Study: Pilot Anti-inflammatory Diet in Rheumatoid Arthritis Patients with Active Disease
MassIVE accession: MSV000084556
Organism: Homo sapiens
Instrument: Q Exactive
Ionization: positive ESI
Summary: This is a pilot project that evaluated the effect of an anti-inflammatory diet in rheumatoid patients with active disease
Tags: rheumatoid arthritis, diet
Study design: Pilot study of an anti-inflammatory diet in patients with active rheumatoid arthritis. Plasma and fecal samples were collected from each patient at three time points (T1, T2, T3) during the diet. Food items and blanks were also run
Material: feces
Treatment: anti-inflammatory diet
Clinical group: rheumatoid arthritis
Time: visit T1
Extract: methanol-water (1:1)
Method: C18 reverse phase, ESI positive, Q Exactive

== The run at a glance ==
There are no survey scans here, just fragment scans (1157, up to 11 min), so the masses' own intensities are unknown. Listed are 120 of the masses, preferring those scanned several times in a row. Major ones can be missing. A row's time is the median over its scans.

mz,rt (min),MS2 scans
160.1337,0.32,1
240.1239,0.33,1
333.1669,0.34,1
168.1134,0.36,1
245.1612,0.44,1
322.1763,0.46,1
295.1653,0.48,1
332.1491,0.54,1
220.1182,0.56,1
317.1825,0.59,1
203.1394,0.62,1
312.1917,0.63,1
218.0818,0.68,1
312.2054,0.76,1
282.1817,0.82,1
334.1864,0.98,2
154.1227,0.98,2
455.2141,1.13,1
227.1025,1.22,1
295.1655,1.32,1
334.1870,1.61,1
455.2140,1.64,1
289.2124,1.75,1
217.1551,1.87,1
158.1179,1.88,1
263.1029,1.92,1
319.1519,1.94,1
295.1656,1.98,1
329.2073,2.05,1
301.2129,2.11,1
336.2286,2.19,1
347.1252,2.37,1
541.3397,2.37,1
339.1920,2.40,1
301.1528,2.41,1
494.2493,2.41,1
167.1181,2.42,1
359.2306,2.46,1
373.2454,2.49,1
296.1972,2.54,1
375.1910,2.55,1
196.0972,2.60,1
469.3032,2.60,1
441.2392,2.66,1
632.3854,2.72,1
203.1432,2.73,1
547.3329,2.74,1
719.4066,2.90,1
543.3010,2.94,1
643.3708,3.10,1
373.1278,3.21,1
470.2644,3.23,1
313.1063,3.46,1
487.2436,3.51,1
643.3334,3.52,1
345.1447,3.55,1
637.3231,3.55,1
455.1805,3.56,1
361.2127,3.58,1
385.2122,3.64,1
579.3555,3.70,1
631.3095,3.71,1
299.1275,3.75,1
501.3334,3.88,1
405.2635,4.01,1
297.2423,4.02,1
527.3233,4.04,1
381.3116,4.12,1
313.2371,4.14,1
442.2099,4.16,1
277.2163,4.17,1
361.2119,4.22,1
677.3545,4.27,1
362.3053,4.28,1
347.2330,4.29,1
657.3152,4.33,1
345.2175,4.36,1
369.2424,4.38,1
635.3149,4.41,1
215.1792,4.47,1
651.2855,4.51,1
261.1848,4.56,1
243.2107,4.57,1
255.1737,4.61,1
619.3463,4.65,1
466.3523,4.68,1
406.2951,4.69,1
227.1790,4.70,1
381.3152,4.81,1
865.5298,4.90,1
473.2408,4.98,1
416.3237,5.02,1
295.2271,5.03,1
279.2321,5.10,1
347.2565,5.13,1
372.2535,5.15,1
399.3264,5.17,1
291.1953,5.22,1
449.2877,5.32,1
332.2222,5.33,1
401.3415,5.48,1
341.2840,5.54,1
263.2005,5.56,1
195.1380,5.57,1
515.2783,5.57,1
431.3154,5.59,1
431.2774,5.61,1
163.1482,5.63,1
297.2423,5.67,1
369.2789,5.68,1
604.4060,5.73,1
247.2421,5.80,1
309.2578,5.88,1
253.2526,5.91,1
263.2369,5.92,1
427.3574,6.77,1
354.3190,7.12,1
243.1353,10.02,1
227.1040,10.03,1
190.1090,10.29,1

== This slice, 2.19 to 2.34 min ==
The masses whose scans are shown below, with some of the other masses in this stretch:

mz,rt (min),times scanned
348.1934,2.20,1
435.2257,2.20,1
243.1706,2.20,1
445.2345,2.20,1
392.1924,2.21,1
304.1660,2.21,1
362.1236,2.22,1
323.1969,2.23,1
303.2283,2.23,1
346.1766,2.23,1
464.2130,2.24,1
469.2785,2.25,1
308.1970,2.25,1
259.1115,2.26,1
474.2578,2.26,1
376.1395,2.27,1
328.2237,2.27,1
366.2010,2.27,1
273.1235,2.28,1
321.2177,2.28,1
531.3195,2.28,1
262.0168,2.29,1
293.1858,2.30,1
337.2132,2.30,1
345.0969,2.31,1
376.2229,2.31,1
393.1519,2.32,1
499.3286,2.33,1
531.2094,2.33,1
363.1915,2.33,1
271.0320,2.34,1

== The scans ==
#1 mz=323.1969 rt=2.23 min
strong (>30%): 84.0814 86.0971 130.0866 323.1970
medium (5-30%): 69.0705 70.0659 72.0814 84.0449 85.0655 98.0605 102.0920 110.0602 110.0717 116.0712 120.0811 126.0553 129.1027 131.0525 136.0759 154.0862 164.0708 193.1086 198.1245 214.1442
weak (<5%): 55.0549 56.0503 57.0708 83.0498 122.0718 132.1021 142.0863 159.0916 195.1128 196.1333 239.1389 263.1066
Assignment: Tentative formulas, best first: C17H27N2O4+ 0.53. Under C17H27N2O4+: assigned product ions: 239.1389 C12H19N2O3+, 214.1442 C11H20NO3+, 196.1333 C11H18NO2+, 164.0708 C9H10NO2+, 154.0862 C8H12NO2+, 142.0863 C7H12NO2+, 136.0759 C8H10NO+, 132.1021 C6H14NO2+, 130.0866 C6H12NO2+, 129.1027 C6H13N2O+, 126.0553 C6H8NO2+, 120.0811 C8H10N+, 116.0712 C5H10NO2+, 110.0602 C6H8NO+, 102.0920 C5H12NO+, 98.0605 C5H8NO+, 86.0971 C5H12N+, 85.0655 C5H9O+, 84.0814 C5H10N+, 84.0449 C4H6NO+, 83.0498 C5H7O+, 72.0814 C4H10N+, 70.0659 C4H8N+, 69.0705 C5H9+, 57.0708 C4H9+, 56.0503 C3H6N+, 55.0549 C4H7+. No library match.

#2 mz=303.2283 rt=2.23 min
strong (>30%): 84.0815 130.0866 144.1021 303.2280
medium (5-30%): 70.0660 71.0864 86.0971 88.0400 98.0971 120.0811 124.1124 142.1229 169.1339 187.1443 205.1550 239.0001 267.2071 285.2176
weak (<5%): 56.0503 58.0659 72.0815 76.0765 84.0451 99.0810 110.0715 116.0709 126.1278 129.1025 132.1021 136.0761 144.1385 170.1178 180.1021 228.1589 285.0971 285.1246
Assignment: C15H31N2O4+; most likely C15H30N2O4 as [M+H]+. No structure assigned. Likely class: Carboxylic acids and derivatives.
Assigned peaks: m/z 70.0660 C4H8N+; m/z 71.0864 C5H11+; m/z 72.0815 C4H10N+; m/z 84.0815 C5H10N+; m/z 86.0971 C5H12N+; m/z 88.0400 C3H6NO2+; m/z 98.0971 C6H12N+; m/z 99.0810 C6H11O+; m/z 120.0811 C8H10N+; m/z 124.1124 C8H14N+ (loss of C7H17NO4); m/z 126.1278 C8H16N+ (loss of C7H15NO4); m/z 130.0866 C6H12NO2+ (loss of C9H19NO2); m/z 142.1229 C8H16NO+ (loss of C7H15NO3); m/z 144.1021 C7H14NO2+ (loss of C8H17NO2); m/z 144.1385 C8H18NO+ (loss of C7H13NO3); m/z 169.1339 C9H17N2O+ (loss of C6H14O3); m/z 187.1443 C9H19N2O2+ (loss of C6H12O2); m/z 205.1550 C9H21N2O3+ (loss of C6H10O); m/z 267.2071 C15H27N2O2+ (loss of 2 H2O); m/z 285.2176 C15H29N2O3+ (loss of H2O); m/z 303.2280 C15H31N2O4+ (precursor)

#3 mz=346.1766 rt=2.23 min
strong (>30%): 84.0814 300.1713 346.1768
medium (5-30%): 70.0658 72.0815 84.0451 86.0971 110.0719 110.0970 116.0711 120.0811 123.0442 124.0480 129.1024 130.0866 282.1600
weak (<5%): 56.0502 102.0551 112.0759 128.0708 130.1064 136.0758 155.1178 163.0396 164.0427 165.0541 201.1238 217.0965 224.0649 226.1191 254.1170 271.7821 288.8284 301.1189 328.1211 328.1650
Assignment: Tentative composition C18H24N3O4+.
Assigned peaks: m/z 56.0502 C3H6N+; m/z 70.0658 C4H8N+; m/z 72.0815 C4H10N+; m/z 84.0451 C4H6NO+; m/z 84.0814 C5H10N+; m/z 86.0971 C5H12N+; m/z 110.0719 C5H8N3+; m/z 110.0970 C7H12N+; m/z 116.0711 C5H10NO2+; m/z 120.0811 C8H10N+; m/z 123.0442 C7H7O2+; m/z 129.1024 C6H13N2O+; m/z 130.0866 C6H12NO2+; m/z 201.1238 C9H17N2O3+ (loss of C9H7NO); m/z 282.1600 C17H20N3O+ (loss of CH2O2 + H2O); m/z 300.1713 C17H22N3O2+ (loss of CH2O2); m/z 346.1768 C18H24N3O4+ (precursor)

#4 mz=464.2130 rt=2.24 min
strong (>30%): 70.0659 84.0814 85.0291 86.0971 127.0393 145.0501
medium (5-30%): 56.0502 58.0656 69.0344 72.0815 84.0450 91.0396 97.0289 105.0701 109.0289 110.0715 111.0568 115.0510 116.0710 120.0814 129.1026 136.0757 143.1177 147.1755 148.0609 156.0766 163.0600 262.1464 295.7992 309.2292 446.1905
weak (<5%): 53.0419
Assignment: Tentative composition C20H34NO11+.
Assigned peaks: m/z 69.0344 C4H5O+; m/z 85.0291 C4H5O2+; m/z 91.0396 C3H7O3+; m/z 97.0289 C5H5O2+; m/z 105.0701 C8H9+; m/z 109.0289 C6H5O2+; m/z 127.0393 C6H7O3+; m/z 145.0501 C6H9O4+; m/z 163.0600 C6H11O5+

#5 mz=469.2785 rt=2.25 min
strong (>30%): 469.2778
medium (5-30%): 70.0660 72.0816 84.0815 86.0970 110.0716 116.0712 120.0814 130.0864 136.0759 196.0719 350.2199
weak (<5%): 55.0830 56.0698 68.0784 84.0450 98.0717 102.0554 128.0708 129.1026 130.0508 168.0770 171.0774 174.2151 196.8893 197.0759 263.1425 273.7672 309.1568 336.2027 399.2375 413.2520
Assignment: By mass alone: 168.0770 C7H10N3O2+, 136.0759 C8H10NO+, 130.0508 C5H8NO3+, 129.1026 C6H13N2O+, 128.0708 C6H10NO2+, 120.0814 C8H10N+, 116.0712 C5H10NO2+, 110.0716 C5H8N3+, 102.0554 C4H8NO2+, 98.0717 C4H8N3+, 86.0970 C5H12N+, 84.0815 C5H10N+, 84.0450 C4H6NO+, 72.0816 C4H10N+, 70.0660 C4H8N+. Often a marker: 136.0759 (tyrosine immonium), 120.0814 (phenylalanine immonium), 110.0716 (histidine immonium); isomers are possible. No formula scored well. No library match.

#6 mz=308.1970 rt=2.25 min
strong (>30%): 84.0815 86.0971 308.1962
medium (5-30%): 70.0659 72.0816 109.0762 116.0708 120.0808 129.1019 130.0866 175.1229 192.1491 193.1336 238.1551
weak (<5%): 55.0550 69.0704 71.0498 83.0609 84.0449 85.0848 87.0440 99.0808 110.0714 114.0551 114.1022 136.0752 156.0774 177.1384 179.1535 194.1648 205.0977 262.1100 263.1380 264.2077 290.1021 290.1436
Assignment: Tentative composition C16H26N3O3+. This spectrum alone may not be enough to confirm it.
Assigned peaks: m/z 55.0550 C4H7+; m/z 69.0704 C5H9+; m/z 70.0659 C4H8N+; m/z 71.0498 C4H7O+; m/z 72.0816 C4H10N+; m/z 84.0449 C4H6NO+; m/z 84.0815 C5H10N+; m/z 86.0971 C5H12N+; m/z 109.0762 C6H9N2+ (loss of C10H17NO3); m/z 110.0714 C5H8N3+ (loss of C11H18O3); m/z 114.0551 C5H8NO2+ (loss of C11H18N2O); m/z 114.1022 C5H12N3+ (loss of C11H14O3); m/z 116.0708 C5H10NO2+ (loss of C11H16N2O); m/z 120.0808 C8H10N+ (loss of C8H16N2O3); m/z 129.1019 C6H13N2O+ (loss of C10H13NO2); m/z 130.0866 C6H12NO2+ (loss of C10H14N2O); m/z 136.0752 C8H10NO+ (loss of C8H16N2O2); m/z 156.0774 C6H10N3O2+ (loss of C10H16O); m/z 175.1229 C11H15N2+ (loss of C5H11NO3); m/z 177.1384 C11H17N2+ (loss of C5H9NO3); m/z 192.1491 C11H18N3+ (loss of C5H8O3); m/z 193.1336 C11H17N2O+ (loss of C5H9NO2); m/z 194.1648 C11H20N3+ (loss of C5H6O3); m/z 205.0977 C11H13N2O2+ (loss of C5H13NO); m/z 238.1551 C12H20N3O2+ (loss of C4H6O); m/z 264.2077 C15H26N3O+ (loss of CO2); m/z 308.1962 C16H26N3O3+ (precursor)

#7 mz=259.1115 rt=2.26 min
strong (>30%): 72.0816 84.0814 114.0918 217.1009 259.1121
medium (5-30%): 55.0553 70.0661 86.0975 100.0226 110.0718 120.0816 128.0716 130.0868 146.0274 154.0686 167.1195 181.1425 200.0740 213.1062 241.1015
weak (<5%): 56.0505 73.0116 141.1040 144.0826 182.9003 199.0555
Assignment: The ion is C11H19N2O3S+.
Assigned peaks: m/z 55.0553 C4H7+; m/z 56.0505 C3H6N+; m/z 70.0661 C4H8N+ (loss of C7H11NO3S); m/z 72.0816 C4H10N+ (loss of C7H9NO3S); m/z 73.0116 C3H5S+ (loss of C8H14N2O3); m/z 84.0814 C5H10N+ (loss of C6H9NO3S); m/z 86.0975 C5H12N+ (loss of C6H7NO3S); m/z 100.0226 C4H6NS+ (loss of C7H13NO3); m/z 114.0918 C6H12NO+ (loss of C5H7NO2S); m/z 120.0816 C8H10N+ (loss of C3H9NO3S); m/z 128.0716 C6H10NO2+ (loss of C5H9NOS); m/z 130.0868 C6H12NO2+ (loss of C5H7NOS); m/z 146.0274 C5H8NO2S+ (loss of C6H11NO); m/z 154.0686 C8H12NS+ (loss of C3H7NO3); m/z 200.0740 C9H14NO2S+ (loss of C2H5NO); m/z 213.1062 C10H17N2OS+ (loss of CH2O2); m/z 217.1009 C9H17N2O2S+ (loss of C2H2O); m/z 241.1015 C11H17N2O2S+ (loss of H2O); m/z 259.1121 C11H19N2O3S+ (precursor)

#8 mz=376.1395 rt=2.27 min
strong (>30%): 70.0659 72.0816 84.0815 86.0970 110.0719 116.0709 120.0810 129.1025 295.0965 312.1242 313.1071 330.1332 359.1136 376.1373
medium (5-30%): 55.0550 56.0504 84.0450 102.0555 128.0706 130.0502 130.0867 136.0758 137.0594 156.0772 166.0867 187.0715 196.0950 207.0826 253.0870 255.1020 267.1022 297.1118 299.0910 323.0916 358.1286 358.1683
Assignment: The ion is C19H22NO7+.
Assigned peaks: m/z 55.0550 C4H7+; m/z 56.0504 C3H6N+; m/z 70.0659 C4H8N+; m/z 72.0816 C4H10N+; m/z 84.0450 C4H6NO+; m/z 84.0815 C5H10N+; m/z 86.0970 C5H12N+; m/z 102.0555 C4H8NO2+; m/z 116.0709 C5H10NO2+; m/z 120.0810 C8H10N+; m/z 128.0706 C6H10NO2+; m/z 130.0502 C5H8NO3+; m/z 130.0867 C6H12NO2+; m/z 136.0758 C8H10NO+; m/z 137.0594 C8H9O2+; m/z 166.0867 C9H12NO2+; m/z 253.0870 C16H13O3+ (loss of C3H9NO4); m/z 255.1020 C16H15O3+ (loss of C3H7NO4); m/z 267.1022 C17H15O3+ (loss of C2H7NO4); m/z 295.0965 C18H15O4+; m/z 297.1118 C18H17O4+ (loss of CH5NO3); m/z 299.0910 C17H15O5+ (loss of C2H7NO2); m/z 312.1242 C18H18NO4+ (loss of CH2O2 + H2O); m/z 313.1071 C18H17O5+ (loss of CH5NO2); m/z 323.0916 C19H15O5+ (loss of 2 H2O + NH3); m/z 330.1332 C18H20NO5+ (loss of CH2O2); m/z 358.1286 C19H20NO6+ (loss of H2O); m/z 359.1136 C19H19O7+ (loss of NH3); m/z 376.1373 C19H22NO7+ (precursor)

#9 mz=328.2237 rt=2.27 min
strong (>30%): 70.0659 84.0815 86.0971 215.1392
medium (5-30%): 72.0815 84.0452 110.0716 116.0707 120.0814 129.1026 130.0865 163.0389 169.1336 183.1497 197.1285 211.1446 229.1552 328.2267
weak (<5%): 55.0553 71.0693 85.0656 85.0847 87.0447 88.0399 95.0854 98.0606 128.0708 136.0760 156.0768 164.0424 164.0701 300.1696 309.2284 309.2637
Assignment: C16H30N3O4+; most likely C16H29N3O4 as [M+H]+. No structure assigned.
Candidates for C16H29N3O4 [M+H]+, with the chance of each: Ile-Pro-Val, CCC(C)C(N)C(=O)N1CCCC1C(=O)NC(C(=O)O)C(C)C: 0.28; Leu-Pro-Val, CC(C)CC(N)C(=O)N1CCCC1C(=O)NC(C(=O)O)C(C)C: 0.10; CCC(C)C(NC(=O)C1CCCN1C(=O)C(N)C(C)C)C(=O)O: 0.03; none of these: 0.59
Assigned peaks: m/z 70.0659 C4H8N+; m/z 72.0815 C4H10N+; m/z 84.0452 C4H6NO+; m/z 84.0815 C5H10N+; m/z 86.0971 C5H12N+; m/z 110.0716 C5H8N3+; m/z 116.0707 C5H10NO2+; m/z 120.0814 C8H10N+; m/z 129.1026 C6H13N2O+ (loss of C10H17NO3); m/z 130.0865 C6H12NO2+ (loss of C10H18N2O2); m/z 136.0760 C8H10NO+ (loss of C8H20N2O3); m/z 156.0768 C6H10N3O2+ (loss of C10H20O2); m/z 163.0389 C9H7O3+; m/z 169.1336 C9H17N2O+ (loss of C7H13NO3); m/z 183.1497 C10H19N2O+ (loss of C6H11NO3); m/z 197.1285 C10H17N2O2+ (loss of C6H13NO2); m/z 211.1446 C11H19N2O2+ (loss of C5H11NO2); m/z 215.1392 C10H19N2O3+ (loss of C6H11NO); m/z 229.1552 C11H21N2O3+ (loss of C5H9NO); m/z 328.2267 C16H30N3O4+ (precursor)

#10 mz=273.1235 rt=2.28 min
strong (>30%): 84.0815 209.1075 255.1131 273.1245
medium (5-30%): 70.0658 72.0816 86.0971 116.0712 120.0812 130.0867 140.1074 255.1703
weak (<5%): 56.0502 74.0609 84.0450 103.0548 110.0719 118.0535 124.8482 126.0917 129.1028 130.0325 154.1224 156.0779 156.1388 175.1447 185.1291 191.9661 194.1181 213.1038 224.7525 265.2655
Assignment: C15H17N2O3+; most likely C15H16N2O3 as [M+H]+. No structure assigned.
Assigned peaks: m/z 70.0658 C4H8N+; m/z 72.0816 C4H10N+; m/z 84.0815 C5H10N+ (loss of C10H7NO3); m/z 86.0971 C5H12N+ (loss of C10H5NO3); m/z 103.0548 C8H7+ (loss of C7H10N2O3); m/z 116.0712 C5H10NO2+ (loss of C10H7NO); m/z 120.0812 C8H10N+ (loss of C7H7NO3); m/z 130.0867 C6H12NO2+ (loss of C9H5NO); m/z 209.1075 C14H13N2+ (loss of CH2O2 + H2O); m/z 255.1131 C15H15N2O2+ (loss of H2O); m/z 273.1245 C15H17N2O3+ (precursor)

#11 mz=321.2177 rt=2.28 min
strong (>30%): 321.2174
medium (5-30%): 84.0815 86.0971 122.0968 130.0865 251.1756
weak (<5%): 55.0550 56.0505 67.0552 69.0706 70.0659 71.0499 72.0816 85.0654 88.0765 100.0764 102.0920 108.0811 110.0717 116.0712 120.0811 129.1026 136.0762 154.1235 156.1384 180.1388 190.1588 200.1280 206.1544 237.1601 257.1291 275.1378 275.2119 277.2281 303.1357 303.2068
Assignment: The ion is C18H29N2O3+.
Assigned peaks: m/z 56.0505 C3H6N+; m/z 69.0706 C5H9+; m/z 70.0659 C4H8N+; m/z 71.0499 C4H7O+; m/z 72.0816 C4H10N+; m/z 84.0815 C5H10N+; m/z 85.0654 C5H9O+; m/z 86.0971 C5H12N+; m/z 88.0765 C4H10NO+; m/z 100.0764 C5H10NO+; m/z 102.0920 C5H12NO+; m/z 108.0811 C7H10N+; m/z 116.0712 C5H10NO2+; m/z 120.0811 C8H10N+; m/z 122.0968 C8H12N+ (loss of C10H17NO3); m/z 129.1026 C6H13N2O+ (loss of C12H16O2); m/z 130.0865 C6H12NO2+ (loss of C12H17NO); m/z 136.0762 C8H10NO+ (loss of C10H19NO2); m/z 154.1235 C9H16NO+ (loss of C9H13NO2); m/z 156.1384 C9H18NO+ (loss of C9H11NO2); m/z 190.1588 C13H20N+ (loss of C5H9NO3); m/z 200.1280 C10H18NO3+ (loss of C8H11N); m/z 206.1544 C13H20NO+ (loss of C5H9NO2); m/z 237.1601 C13H21N2O2+ (loss of C5H8O); m/z 251.1756 C14H23N2O2+ (loss of C4H6O); m/z 275.2119 C17H27N2O+ (loss of CH2O2); m/z 277.2281 C17H29N2O+ (loss of CO2); m/z 303.2068 C18H27N2O2+ (loss of H2O); m/z 321.2174 C18H29N2O3+ (precursor)

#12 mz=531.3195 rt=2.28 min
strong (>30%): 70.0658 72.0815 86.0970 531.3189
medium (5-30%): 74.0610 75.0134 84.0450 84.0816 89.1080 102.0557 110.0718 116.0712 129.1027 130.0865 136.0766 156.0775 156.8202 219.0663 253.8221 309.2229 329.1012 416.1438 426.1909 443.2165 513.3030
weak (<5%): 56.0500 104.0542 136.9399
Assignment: Tentative composition C28H43N4O6+.
Assigned peaks: m/z 56.0500 C3H6N+; m/z 70.0658 C4H8N+; m/z 72.0815 C4H10N+; m/z 74.0610 C3H8NO+; m/z 84.0450 C4H6NO+; m/z 84.0816 C5H10N+; m/z 86.0970 C5H12N+; m/z 89.1080 C4H13N2+; m/z 102.0557 C4H8NO2+; m/z 110.0718 C5H8N3+; m/z 116.0712 C5H10NO2+; m/z 129.1027 C6H13N2O+; m/z 130.0865 C6H12NO2+; m/z 136.0766 C8H10NO+; m/z 156.0775 C6H10N3O2+; m/z 309.2229 C22H29O+; m/z 531.3189 C28H43N4O6+ (precursor)

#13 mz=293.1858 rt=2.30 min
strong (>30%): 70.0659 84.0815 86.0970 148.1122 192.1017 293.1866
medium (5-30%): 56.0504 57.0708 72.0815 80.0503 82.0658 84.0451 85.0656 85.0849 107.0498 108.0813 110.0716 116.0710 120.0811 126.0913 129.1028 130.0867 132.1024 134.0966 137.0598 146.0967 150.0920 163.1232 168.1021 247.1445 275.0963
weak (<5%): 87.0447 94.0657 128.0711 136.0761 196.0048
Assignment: Tentative composition C16H25N2O3+.
Assigned peaks: m/z 56.0504 C3H6N+; m/z 57.0708 C4H9+; m/z 70.0659 C4H8N+; m/z 72.0815 C4H10N+; m/z 80.0503 C5H6N+; m/z 82.0658 C5H8N+; m/z 84.0451 C4H6NO+; m/z 84.0815 C5H10N+; m/z 85.0656 C5H9O+; m/z 86.0970 C5H12N+; m/z 87.0447 C4H7O2+; m/z 94.0657 C6H8N+ (loss of C10H17NO3); m/z 107.0498 C7H7O+ (loss of C9H18N2O2); m/z 108.0813 C7H10N+ (loss of C9H15NO3); m/z 116.0710 C5H10NO2+ (loss of C11H15NO); m/z 120.0811 C8H10N+ (loss of C8H15NO3); m/z 126.0913 C7H12NO+ (loss of C9H13NO2); m/z 128.0711 C6H10NO2+ (loss of C10H15NO); m/z 129.1028 C6H13N2O+ (loss of C10H12O2); m/z 130.0867 C6H12NO2+ (loss of C10H13NO); m/z 132.1024 C6H14NO2+ (loss of C10H11NO); m/z 134.0966 C9H12N+ (loss of C7H13NO3); m/z 136.0761 C8H10NO+ (loss of C8H15NO2); m/z 137.0598 C8H9O2+ (loss of C8H16N2O); m/z 146.0967 C10H12N+ (loss of C6H13NO3); m/z 148.1122 C10H14N+ (loss of C6H11NO3); m/z 150.0920 C9H12NO+ (loss of C7H13NO2); m/z 163.1232 C10H15N2+ (loss of C6H10O3); m/z 168.1021 C9H14NO2+ (loss of C7H11NO); m/z 192.1017 C11H14NO2+ (loss of C5H11NO); m/z 247.1445 C14H19N2O2+ (loss of C2H6O); m/z 293.1866 C16H25N2O3+ (precursor)

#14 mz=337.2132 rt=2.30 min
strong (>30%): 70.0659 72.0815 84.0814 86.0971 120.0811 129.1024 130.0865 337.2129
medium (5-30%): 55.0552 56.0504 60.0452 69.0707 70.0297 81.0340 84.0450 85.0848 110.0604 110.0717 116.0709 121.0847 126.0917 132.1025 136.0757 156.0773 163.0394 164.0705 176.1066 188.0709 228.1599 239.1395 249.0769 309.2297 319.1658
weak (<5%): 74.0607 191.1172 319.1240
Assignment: Tentative composition C18H29N2O4+.
Assigned peaks: m/z 55.0552 C4H7+; m/z 56.0504 C3H6N+; m/z 60.0452 C2H6NO+; m/z 69.0707 C5H9+; m/z 70.0297 C3H4NO+; m/z 70.0659 C4H8N+; m/z 72.0815 C4H10N+; m/z 74.0607 C3H8NO+; m/z 81.0340 C5H5O+; m/z 84.0450 C4H6NO+; m/z 84.0814 C5H10N+; m/z 86.0971 C5H12N+; m/z 110.0604 C6H8NO+; m/z 116.0709 C5H10NO2+; m/z 120.0811 C8H10N+; m/z 126.0917 C7H12NO+; m/z 129.1024 C6H13N2O+; m/z 130.0865 C6H12NO2+; m/z 132.1025 C6H14NO2+; m/z 136.0757 C8H10NO+; m/z 163.0394 C9H7O3+ (loss of C9H22N2O); m/z 164.0705 C9H10NO2+ (loss of C9H19NO2); m/z 176.1066 C11H14NO+ (loss of C7H15NO3); m/z 228.1599 C12H22NO3+ (loss of C6H7NO); m/z 239.1395 C12H19N2O3+ (loss of C6H10O); m/z 337.2129 C18H29N2O4+ (precursor)

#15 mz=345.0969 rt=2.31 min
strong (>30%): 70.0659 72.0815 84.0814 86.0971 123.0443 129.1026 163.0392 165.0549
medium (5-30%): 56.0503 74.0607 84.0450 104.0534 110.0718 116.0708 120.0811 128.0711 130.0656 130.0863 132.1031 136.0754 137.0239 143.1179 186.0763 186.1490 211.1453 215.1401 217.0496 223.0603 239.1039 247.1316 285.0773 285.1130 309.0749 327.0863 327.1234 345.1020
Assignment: Mass differences fit H2O to 327.0863. By mass alone: 130.0656 C9H8N+, 129.1026 C6H13N2O+, 128.0711 C6H10NO2+, 123.0443 C7H7O2+, 120.0811 C8H10N+, 116.0708 C5H10NO2+, 86.0971 C5H12N+, 84.0814 C5H10N+, 84.0450 C4H6NO+, 74.0607 C3H8NO+, 72.0815 C4H10N+, 70.0659 C4H8N+, 56.0503 C3H6N+. Often a marker: 120.0811 (phenylalanine immonium), 86.0971 (leucine or isoleucine immonium), 84.0814 (lysine or pipecolate immonium); isomers are possible. No formula scored well. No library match.

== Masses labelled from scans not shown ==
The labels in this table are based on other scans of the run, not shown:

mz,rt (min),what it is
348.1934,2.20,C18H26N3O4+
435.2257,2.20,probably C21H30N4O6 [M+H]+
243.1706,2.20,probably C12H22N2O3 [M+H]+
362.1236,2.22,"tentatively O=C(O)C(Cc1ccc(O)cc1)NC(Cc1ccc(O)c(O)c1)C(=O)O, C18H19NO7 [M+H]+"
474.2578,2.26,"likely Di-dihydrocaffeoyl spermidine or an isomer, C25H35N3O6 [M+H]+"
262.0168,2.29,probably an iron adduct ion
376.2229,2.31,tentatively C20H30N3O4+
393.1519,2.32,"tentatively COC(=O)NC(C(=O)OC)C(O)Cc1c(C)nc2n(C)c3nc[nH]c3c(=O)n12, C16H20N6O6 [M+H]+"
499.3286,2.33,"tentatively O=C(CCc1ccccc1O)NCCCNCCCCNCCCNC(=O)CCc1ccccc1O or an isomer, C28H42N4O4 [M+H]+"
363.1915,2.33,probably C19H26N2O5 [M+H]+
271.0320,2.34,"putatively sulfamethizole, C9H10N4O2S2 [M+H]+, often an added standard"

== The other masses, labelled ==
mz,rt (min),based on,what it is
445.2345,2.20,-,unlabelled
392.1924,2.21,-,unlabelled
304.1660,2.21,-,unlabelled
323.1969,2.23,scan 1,unlabelled
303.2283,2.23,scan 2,probably C15H30N2O4 [M+H]+
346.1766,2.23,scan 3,tentatively C18H24N3O4+
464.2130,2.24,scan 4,tentatively C20H34NO11+
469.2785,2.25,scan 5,unlabelled
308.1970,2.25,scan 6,tentatively C16H26N3O3+
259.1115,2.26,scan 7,C11H19N2O3S+
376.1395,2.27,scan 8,C19H22NO7+
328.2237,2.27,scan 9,probably C16H29N3O4 [M+H]+
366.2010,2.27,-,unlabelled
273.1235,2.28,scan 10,probably C15H16N2O3 [M+H]+
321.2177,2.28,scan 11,C18H29N2O3+
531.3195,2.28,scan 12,tentatively C28H43N4O6+
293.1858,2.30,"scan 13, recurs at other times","tentatively C16H25N2O3+ (perhaps background, or a peak's tail)"
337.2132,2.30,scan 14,tentatively C18H29N2O4+
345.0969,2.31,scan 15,unlabelled
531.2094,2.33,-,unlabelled